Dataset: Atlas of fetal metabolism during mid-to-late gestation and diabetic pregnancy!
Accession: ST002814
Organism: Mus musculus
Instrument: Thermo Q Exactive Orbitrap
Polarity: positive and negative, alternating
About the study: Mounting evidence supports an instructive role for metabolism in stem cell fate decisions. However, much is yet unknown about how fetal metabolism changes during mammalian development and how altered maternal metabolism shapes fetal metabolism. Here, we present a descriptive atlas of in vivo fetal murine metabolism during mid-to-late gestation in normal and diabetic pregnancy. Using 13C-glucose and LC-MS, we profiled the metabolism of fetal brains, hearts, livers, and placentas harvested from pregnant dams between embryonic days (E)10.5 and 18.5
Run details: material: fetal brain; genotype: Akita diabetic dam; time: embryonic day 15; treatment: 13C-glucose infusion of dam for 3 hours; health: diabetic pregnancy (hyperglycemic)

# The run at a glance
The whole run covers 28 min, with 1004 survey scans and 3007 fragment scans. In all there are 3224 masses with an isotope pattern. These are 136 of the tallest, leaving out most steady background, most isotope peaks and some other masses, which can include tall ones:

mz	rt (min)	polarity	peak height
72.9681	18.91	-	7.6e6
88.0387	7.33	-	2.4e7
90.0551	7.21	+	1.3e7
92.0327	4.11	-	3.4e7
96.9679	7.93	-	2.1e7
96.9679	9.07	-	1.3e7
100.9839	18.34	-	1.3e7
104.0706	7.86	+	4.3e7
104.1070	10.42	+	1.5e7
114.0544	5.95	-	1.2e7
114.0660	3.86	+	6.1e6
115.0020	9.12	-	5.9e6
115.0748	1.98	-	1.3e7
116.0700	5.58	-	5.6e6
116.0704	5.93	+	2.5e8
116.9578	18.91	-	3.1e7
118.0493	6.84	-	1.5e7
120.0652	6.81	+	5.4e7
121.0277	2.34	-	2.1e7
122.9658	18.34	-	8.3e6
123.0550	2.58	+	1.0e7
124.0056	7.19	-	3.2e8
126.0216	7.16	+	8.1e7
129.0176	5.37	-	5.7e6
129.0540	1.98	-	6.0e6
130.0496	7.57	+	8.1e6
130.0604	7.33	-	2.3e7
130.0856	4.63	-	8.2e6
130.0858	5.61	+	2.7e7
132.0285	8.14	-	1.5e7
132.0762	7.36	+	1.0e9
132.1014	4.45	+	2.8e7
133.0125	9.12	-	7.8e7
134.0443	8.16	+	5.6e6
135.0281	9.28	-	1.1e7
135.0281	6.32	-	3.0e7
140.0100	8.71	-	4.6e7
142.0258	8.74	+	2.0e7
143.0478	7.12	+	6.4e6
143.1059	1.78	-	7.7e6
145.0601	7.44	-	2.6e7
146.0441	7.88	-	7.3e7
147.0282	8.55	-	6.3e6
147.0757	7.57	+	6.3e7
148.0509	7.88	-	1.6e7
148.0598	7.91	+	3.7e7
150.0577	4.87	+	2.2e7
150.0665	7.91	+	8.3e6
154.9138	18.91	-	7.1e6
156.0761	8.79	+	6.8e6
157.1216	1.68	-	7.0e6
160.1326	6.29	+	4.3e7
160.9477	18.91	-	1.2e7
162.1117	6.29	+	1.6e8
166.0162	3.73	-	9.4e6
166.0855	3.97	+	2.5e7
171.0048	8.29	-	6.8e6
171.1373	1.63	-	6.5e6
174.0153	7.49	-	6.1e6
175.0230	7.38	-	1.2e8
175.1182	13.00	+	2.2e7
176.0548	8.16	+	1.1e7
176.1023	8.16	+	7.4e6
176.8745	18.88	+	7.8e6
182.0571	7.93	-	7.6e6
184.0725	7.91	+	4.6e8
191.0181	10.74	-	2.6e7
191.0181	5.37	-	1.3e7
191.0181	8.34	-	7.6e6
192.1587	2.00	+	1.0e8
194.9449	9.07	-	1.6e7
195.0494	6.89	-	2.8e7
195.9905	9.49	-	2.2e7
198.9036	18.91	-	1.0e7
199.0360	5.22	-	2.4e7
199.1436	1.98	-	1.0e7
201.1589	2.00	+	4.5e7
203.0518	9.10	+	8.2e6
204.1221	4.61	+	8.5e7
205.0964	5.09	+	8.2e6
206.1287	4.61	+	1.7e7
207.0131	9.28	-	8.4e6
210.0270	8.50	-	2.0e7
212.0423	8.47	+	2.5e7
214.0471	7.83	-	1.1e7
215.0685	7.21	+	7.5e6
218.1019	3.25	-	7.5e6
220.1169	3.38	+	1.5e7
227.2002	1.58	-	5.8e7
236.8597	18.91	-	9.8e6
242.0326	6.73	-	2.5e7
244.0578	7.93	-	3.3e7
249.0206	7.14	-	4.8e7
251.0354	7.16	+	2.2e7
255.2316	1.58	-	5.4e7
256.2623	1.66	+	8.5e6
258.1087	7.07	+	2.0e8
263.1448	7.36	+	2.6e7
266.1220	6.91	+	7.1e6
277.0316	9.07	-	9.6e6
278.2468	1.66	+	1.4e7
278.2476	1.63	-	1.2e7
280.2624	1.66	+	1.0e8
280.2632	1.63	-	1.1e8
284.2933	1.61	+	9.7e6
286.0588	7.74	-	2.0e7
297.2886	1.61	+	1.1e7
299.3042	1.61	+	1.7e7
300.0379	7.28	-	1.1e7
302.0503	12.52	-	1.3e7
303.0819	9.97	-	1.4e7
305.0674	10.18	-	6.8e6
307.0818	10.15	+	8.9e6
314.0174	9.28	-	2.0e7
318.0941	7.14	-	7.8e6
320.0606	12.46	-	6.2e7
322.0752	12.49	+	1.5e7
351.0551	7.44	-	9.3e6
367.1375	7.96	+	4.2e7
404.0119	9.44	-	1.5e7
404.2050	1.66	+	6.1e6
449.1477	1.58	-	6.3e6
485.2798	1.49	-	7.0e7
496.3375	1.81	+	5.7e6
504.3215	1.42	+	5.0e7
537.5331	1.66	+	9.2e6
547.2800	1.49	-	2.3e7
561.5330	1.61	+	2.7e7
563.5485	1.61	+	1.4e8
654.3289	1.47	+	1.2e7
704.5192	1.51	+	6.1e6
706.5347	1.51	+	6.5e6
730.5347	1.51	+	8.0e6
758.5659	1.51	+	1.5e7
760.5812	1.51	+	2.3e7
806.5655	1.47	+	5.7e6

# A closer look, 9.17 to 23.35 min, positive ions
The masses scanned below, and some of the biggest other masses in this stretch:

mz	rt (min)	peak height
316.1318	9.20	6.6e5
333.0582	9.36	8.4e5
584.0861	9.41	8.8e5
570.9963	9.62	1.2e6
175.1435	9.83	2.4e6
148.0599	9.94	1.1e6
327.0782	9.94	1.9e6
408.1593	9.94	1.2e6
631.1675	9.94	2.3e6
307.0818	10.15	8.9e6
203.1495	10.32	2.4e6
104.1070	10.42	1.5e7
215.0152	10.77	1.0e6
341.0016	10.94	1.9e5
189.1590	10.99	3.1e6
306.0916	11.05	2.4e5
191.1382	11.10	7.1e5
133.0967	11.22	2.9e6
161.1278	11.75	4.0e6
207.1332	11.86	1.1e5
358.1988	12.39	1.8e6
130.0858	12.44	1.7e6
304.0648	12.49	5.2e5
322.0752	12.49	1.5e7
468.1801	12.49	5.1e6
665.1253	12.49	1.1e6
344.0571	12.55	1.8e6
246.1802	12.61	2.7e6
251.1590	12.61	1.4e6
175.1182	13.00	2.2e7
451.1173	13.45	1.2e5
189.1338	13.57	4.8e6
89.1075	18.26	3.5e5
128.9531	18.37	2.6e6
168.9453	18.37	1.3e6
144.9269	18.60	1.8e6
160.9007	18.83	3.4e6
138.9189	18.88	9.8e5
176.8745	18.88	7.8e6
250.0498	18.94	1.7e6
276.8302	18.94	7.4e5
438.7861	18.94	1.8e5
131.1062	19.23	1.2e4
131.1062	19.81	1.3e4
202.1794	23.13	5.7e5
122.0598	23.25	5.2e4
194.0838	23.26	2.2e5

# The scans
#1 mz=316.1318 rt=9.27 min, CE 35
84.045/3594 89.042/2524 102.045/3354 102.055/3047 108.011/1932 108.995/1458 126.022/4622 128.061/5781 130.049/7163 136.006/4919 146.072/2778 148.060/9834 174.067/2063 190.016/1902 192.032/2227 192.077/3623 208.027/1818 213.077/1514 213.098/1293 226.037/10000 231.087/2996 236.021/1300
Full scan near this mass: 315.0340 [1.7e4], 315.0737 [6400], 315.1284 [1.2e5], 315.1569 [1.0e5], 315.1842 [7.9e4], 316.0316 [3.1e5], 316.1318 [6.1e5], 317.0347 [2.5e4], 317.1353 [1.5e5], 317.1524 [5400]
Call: Fragments with one fitting formula: 130.049 C5H8NO3+, 102.055 C4H8NO2+, 84.045 C4H6NO+. Possible markers: 84.045 (glutamate or glutamine fragment).

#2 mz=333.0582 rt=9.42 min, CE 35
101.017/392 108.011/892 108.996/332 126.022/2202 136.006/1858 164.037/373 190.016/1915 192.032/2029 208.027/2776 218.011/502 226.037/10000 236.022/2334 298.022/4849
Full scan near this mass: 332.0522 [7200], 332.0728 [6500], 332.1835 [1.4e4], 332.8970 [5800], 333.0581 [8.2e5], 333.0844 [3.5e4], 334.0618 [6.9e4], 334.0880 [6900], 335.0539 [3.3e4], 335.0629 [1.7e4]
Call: Mass differences fit H2O + NH3 to 298.022. Ranked ion formulas (unconfirmed): C10H14N4O7P+ 0.86; C8H17N2O10S+ 0.14. The first would be C10H13N4O7P as [M+H]+. Under C10H14N4O7P+: assigned product ions: 298.022 C10H9N3O6P+, 236.022 C9H7N3O3P+, 226.037 C8H9N3O3P+.

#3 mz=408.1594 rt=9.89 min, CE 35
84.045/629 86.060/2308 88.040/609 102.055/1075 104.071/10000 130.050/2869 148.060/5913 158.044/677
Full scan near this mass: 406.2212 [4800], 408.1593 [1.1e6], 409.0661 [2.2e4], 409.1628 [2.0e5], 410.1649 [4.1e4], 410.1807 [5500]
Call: Formula only (level 4): C15H25N3O10, [M+H]+.
Peaks:
- 84.045: C4H6NO+
- 86.060: C4H8NO+
- 88.040: C3H6NO2+
- 102.055: C4H8NO2+
- 104.071: C4H10NO2+
- 130.050: C5H8NO3+
- 148.060: C5H10NO4+
- 158.044: C6H8NO4+

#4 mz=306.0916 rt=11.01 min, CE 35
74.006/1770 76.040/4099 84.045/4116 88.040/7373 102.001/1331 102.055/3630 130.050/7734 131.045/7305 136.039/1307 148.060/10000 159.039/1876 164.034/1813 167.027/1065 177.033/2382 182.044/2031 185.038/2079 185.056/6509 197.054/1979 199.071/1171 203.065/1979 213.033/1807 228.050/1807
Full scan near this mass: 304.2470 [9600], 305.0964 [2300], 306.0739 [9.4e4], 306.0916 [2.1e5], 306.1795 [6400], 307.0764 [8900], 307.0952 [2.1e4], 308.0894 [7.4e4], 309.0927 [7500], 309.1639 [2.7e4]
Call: Ion C10H16N3O8+, likely [M+H]+ of C10H15N3O8; structure open.
Peaks:
- 76.040: C2H6NO2+
- 84.045: C4H6NO+
- 88.040: C3H6NO2+
- 102.055: C4H8NO2+
- 130.050: C5H8NO3+
- 131.045: C4H7N2O3+
- 136.039: C7H6NO2+
- 148.060: C5H10NO4+
- 159.039: C5H7N2O4+
- 164.034: C8H6NO3+
- 182.044: C8H8NO4+
- 185.056: C7H9N2O4+
- 199.071: C8H11N2O4+
- 228.050: C9H10NO6+ (loss of CH6N2O2)
Structure candidates for C10H15N3O8 [M+H]+, most likely first:
- NC(=O)NC(CC(=O)O)C(=O)NC(CCC(=O)O)C(=O)O (in silico), p=0.23
- other, p=0.77

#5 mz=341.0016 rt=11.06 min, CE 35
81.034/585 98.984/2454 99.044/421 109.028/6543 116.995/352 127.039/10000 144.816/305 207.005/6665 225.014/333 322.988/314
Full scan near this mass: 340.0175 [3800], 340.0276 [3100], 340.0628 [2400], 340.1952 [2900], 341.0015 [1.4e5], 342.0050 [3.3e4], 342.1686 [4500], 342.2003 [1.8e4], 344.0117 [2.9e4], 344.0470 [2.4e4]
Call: Neutral formula C6H14O12P2 ([M+H]+); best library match Fosfructose, SMILES O=P(O)(O)OCC1OC(O)(COP(=O)(O)O)C(O)C1O. Regioisomers cannot be ruled out by MS2.
Peaks:
- 81.034: C5H5O+
- 98.984: H4O4P+
- 99.044: C5H7O2+
- 109.028: C6H5O2+
- 127.039: C6H7O3+

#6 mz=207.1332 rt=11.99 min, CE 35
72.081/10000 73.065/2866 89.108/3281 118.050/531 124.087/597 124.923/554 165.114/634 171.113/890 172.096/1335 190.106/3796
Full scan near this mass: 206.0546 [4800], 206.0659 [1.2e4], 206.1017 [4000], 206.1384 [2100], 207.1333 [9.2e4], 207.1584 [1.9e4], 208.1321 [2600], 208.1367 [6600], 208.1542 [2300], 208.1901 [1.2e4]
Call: Ion C8H19N2O4+, likely [M+H]+ of C8H18N2O4; structure open.
Peaks:
- 72.081: C4H10N+
- 73.065: C4H9O+
- 89.108: C4H13N2+
- 118.050: C4H8NO3+ (loss of C4H11NO)
- 171.113: C8H15N2O2+ (loss of 2 H2O)
- 172.096: C8H14NO3+ (loss of H2O + NH3)
- 190.106: C8H16NO4+ (loss of NH3)
Structure candidates for C8H18N2O4 [M+H]+, most likely first:
- NCCCCNC(=O)C(O)C(O)CO (in silico), p=0.19
- other, p=0.81

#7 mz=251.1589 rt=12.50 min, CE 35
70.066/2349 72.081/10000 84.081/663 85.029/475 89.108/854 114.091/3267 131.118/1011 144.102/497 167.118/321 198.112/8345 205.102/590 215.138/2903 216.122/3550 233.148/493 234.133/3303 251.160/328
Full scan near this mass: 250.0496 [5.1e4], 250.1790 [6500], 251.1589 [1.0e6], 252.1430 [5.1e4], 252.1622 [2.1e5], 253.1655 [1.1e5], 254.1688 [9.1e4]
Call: Ion C10H23N2O5+, likely [M+H]+ of C10H22N2O5; structure open.
Peaks:
- 70.066: C4H8N+
- 72.081: C4H10N+
- 84.081: C5H10N+
- 85.029: C4H5O2+
- 89.108: C4H13N2+
- 114.091: C6H12NO+
- 131.118: C6H15N2O+
- 144.102: C7H14NO2+
- 198.112: C10H16NO3+ (loss of 2 H2O + NH3)
- 215.138: C10H19N2O3+ (loss of 2 H2O)
- 216.122: C10H18NO4+ (loss of H2O + NH3)
- 233.148: C10H21N2O4+ (loss of H2O)
- 234.133: C10H20NO5+ (loss of NH3)
- 251.160: C10H23N2O5+ (precursor)
Structure candidates for C10H22N2O5 [M+H]+, most likely first:
- NCCCCNCC(=O)C(O)C(O)C(O)CO (in silico), p=0.05
- NCCCCNC1C(O)OC(CO)C(O)C1O (in silico), p=0.04
- NCCCCNCC1(O)OC(CO)C(O)C1O (in silico), p=0.04
- NCCCCNC(C=O)C(O)C(O)C(O)CO (in silico), p=0.03
- other, p=0.84

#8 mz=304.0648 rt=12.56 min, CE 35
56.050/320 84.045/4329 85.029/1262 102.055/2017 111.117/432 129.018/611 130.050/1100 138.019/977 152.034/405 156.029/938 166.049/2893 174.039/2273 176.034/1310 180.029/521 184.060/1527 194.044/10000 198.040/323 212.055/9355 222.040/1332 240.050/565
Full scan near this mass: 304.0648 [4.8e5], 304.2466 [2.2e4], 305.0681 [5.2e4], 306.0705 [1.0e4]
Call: Composition C11H14NO9+; not identified further.
Peaks:
- 84.045: C4H6NO+
- 85.029: C4H5O2+
- 102.055: C4H8NO2+
- 129.018: C5H5O4+
- 130.050: C5H8NO3+
- 138.019: C6H4NO3+
- 152.034: C7H6NO3+
- 156.029: C6H6NO4+
- 166.049: C8H8NO3+
- 174.039: C6H8NO5+
- 176.034: C9H6NO3+
- 180.029: C8H6NO4+
- 184.060: C8H10NO4+
- 194.044: C9H8NO4+
- 212.055: C9H10NO5+ (loss of C2H4O4)
- 222.040: C10H8NO5+
- 240.050: C10H10NO6+ (loss of CH2O2 + H2O)

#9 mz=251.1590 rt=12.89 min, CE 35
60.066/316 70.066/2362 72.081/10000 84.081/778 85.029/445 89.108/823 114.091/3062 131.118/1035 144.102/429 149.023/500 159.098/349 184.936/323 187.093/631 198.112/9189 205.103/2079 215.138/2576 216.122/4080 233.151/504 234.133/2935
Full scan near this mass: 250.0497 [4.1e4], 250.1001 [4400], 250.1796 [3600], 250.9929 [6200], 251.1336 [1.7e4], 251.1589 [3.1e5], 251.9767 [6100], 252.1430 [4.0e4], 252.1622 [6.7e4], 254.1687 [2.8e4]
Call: Ion C10H23N2O5+, likely [M+H]+ of C10H22N2O5; structure open. Class: Organooxygen compounds.
Peaks:
- 70.066: C4H8N+
- 72.081: C4H10N+
- 84.081: C5H10N+
- 85.029: C4H5O2+
- 89.108: C4H13N2+
- 114.091: C6H12NO+
- 131.118: C6H15N2O+
- 144.102: C7H14NO2+
- 198.112: C10H16NO3+ (loss of 2 H2O + NH3)
- 215.138: C10H19N2O3+ (loss of 2 H2O)
- 216.122: C10H18NO4+ (loss of H2O + NH3)
- 234.133: C10H20NO5+ (loss of NH3)
Structure candidates for C10H22N2O5 [M+H]+, most likely first:
- NCCCCNCC(=O)C(O)C(O)C(O)CO (in silico), p=0.05
- NCCCCNC1C(O)OC(CO)C(O)C1O (in silico), p=0.04
- NCCCCNCC1(O)OC(CO)C(O)C1O (in silico), p=0.04
- NCCCCNC(C=O)C(O)C(O)C(O)CO (in silico), p=0.03
- other, p=0.84

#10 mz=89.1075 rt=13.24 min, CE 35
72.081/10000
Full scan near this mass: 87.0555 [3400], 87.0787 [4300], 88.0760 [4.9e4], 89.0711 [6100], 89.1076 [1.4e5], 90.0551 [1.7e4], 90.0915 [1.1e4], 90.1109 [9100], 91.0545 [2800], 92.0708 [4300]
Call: Likely Putrescine, NCCCCN (C4H12N2, [M+H]+).
Peaks:
- 72.081: C4H10N+ (loss of NH3)
Structure candidates for C4H12N2 [M+H]+, most likely first:
- Putrescine, NCCCCN, p=0.90
- other, p=0.10

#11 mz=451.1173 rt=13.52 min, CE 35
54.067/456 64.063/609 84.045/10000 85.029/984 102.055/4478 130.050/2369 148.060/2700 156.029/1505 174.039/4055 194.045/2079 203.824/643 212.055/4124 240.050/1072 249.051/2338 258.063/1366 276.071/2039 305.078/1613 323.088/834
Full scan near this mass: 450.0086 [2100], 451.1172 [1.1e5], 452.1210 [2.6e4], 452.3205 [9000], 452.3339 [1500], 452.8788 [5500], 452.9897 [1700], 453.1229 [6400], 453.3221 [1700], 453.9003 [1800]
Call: Ion C16H23N2O13+, likely [M+H]+ of C16H22N2O13; structure open.
Peaks:
- 84.045: C4H6NO+
- 85.029: C4H5O2+
- 102.055: C4H8NO2+
- 130.050: C5H8NO3+
- 148.060: C5H10NO4+
- 156.029: C6H6NO4+
- 174.039: C6H8NO5+
- 194.045: C9H8NO4+
- 212.055: C9H10NO5+
- 240.050: C10H10NO6+
- 258.063: C13H10N2O4+•
- 276.071: C10H14NO8+
- 323.088: C14H15N2O7+
Structure candidates for C16H22N2O13 [M+H]+, most likely first:
- beta-citryl-Glu-Glu, O=C(O)CCC(NC(=O)C(CCC(=O)O)NC(=O)C(O)(CC(=O)O)CC(=O)O)C(=O)O, p=0.21
- O=C(O)CCC(NC(=O)C(CCC(=O)O)NC(=O)CC(O)(CC(=O)O)C(=O)O)C(=O)O (in silico), p=0.05
- other, p=0.74

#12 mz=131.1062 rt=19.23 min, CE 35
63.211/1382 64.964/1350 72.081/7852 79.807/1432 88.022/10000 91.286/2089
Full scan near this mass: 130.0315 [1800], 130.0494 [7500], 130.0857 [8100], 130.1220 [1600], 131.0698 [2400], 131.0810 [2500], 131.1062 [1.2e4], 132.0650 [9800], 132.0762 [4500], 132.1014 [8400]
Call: Ion C7H15O2+, likely [M+H]+ of C7H14O2; structure open. Much of the strong signal is not assigned to this ion.

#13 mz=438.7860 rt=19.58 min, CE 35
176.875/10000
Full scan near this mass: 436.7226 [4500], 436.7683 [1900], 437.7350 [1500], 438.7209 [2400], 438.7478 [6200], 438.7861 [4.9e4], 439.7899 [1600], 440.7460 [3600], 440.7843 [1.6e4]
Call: Reads as inorganic or metal-containing ion.

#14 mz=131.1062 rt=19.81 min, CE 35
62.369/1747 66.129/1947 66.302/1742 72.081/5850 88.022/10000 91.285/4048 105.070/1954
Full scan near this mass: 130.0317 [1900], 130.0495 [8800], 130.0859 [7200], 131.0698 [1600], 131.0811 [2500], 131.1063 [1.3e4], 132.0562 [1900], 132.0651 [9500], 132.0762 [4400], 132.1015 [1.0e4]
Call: Composition C7H15O2+; not identified further. Much of the strong signal is not assigned to this ion.

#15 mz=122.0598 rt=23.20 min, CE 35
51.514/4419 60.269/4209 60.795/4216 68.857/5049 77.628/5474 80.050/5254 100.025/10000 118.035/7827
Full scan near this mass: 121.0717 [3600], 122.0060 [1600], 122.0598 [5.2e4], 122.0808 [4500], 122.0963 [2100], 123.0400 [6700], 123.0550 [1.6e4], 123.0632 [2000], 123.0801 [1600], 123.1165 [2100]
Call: Tentative composition C7H8NO+. This scan alone may not settle the call. Much of the strong signal is not assigned to this ion.

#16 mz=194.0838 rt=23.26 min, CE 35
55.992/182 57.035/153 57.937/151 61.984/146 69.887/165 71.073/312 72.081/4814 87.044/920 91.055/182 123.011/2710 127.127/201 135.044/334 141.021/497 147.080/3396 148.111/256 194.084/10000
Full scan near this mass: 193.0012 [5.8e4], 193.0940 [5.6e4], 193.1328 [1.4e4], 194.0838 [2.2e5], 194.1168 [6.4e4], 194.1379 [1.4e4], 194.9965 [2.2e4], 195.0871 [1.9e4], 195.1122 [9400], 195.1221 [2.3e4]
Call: Ion C7H16NO3S+, likely [M+H-H2O]+ of C7H17NO4S; structure open. This scan alone may not settle the call.
Peaks:
- 72.081: C4H10N+
- 87.044: C4H7O2+
- 123.011: C3H7O3S+ (loss of C4H9N)
- 194.084: C7H16NO3S+ (precursor)
Structure candidates for C7H17NO4S [M+H-H2O]+, most likely first:
- 3-[2-hydroxypropyl(methyl)amino]propane-1-sulfonic acid, CC(O)CN(C)CCCS(=O)(=O)O, p=0.32
- other, p=0.68

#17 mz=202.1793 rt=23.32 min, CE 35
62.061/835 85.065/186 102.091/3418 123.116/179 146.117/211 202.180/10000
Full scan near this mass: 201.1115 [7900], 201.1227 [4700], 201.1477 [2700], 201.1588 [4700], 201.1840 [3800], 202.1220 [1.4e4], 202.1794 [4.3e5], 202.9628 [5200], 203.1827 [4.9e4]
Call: Likely 4-Hydroxy-1-(2-hydroxyethyl)-2,2,6,6-tetramethylpiperidine, CC1(C)CC(O)CC(C)(C)N1CCO (C11H23NO2, [M+H]+).
Peaks:
- 62.061: C2H8NO+
- 85.065: C5H9O+
- 102.091: C5H12NO+
- 123.116: C9H15+
- 146.117: C7H16NO2+ (loss of C4H8)
- 202.180: C11H24NO2+ (precursor)
Structure candidates for C11H23NO2 [M+H]+, most likely first:
- 4-Hydroxy-1-(2-hydroxyethyl)-2,2,6,6-tetramethylpiperidine, CC1(C)CC(O)CC(C)(C)N1CCO, p=0.78
- 1-(2-hydroxyethyl)-2,2,5,6-tetramethylpiperidin-4-ol, CC1C(O)CC(C)(C)N(CCO)C1C, p=0.04
- 1-(2-hydroxyethyl)-2,2,5,5-tetramethylpiperidin-4-ol, CC1(C)CN(CCO)C(C)(C)CC1O, p=0.04
- other, p=0.14

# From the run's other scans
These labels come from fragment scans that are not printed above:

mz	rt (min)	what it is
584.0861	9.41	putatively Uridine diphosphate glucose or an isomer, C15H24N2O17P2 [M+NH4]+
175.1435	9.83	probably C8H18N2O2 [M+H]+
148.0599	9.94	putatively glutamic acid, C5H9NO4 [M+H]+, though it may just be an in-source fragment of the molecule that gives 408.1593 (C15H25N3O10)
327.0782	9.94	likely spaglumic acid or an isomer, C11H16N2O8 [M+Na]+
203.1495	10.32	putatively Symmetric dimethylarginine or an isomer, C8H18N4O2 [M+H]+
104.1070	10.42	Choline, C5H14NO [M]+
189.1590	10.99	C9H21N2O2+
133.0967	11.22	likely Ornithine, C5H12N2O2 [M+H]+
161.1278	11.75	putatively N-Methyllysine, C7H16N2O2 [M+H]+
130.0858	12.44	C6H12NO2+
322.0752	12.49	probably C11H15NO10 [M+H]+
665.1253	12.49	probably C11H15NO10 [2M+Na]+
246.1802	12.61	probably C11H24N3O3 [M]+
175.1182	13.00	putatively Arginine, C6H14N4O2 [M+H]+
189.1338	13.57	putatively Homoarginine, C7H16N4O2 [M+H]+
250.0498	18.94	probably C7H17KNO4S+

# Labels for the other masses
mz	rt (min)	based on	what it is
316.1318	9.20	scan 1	unlabelled
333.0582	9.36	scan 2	unlabelled
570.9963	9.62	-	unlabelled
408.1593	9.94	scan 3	probably C15H25N3O10 [M+H]+
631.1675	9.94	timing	probably [2M+Na]+ of the molecule that gives 327.0782 (likely spaglumic acid or an isomer)
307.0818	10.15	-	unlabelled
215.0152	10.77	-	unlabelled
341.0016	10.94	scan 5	putatively Fosfructose or an isomer, C6H14O12P2 [M+H]+
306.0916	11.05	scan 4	probably C10H15N3O8 [M+H]+
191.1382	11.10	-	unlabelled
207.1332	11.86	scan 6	probably C8H18N2O4 [M+H]+
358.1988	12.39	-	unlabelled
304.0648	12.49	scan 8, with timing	probably [M+H-H2O]+ of the molecule that gives 322.0752 (C11H15NO10)
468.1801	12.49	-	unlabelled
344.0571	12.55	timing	probably [M+Na]+ of the molecule that gives 322.0752 (C11H15NO10)
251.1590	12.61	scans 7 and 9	probably C10H22N2O5 [M+H]+
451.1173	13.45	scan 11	probably C16H22N2O13 [M+H]+
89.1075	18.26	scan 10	likely Putrescine, C4H12N2 [M+H]+
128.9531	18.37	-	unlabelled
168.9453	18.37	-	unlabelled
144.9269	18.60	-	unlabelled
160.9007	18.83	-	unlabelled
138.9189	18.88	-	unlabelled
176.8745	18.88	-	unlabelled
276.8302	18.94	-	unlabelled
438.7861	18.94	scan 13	probably an inorganic or metal-containing ion
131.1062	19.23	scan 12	probably C7H14O2 [M+H]+ (the spectrum may be mixed)
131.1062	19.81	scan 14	probably C7H15O2+ (the spectrum may be mixed)
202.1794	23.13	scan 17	likely 4-Hydroxy-1-(2-hydroxyethyl)-2,2,6,6-tetramethylpiperidine, C11H23NO2 [M+H]+, usually a lab contaminant
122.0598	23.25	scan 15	tentatively C7H8NO+ (the spectrum may be mixed)
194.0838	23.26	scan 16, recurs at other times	probably C7H17NO4S [M+H-H2O]+ (perhaps background, or a peak's tail)

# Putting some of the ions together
- At 9.94 min, 2 masses probably come from one molecule, likely spaglumic acid or an isomer (C11H16N2O8): 327.0782 [M+Na]+ and 631.1675 [2M+Na]+.
- At 12.49 min, 3 masses probably come from one molecule, C11H15NO10: 322.0752 [M+H]+, 344.0571 [M+Na]+ and 304.0648 [M+H-H2O]+.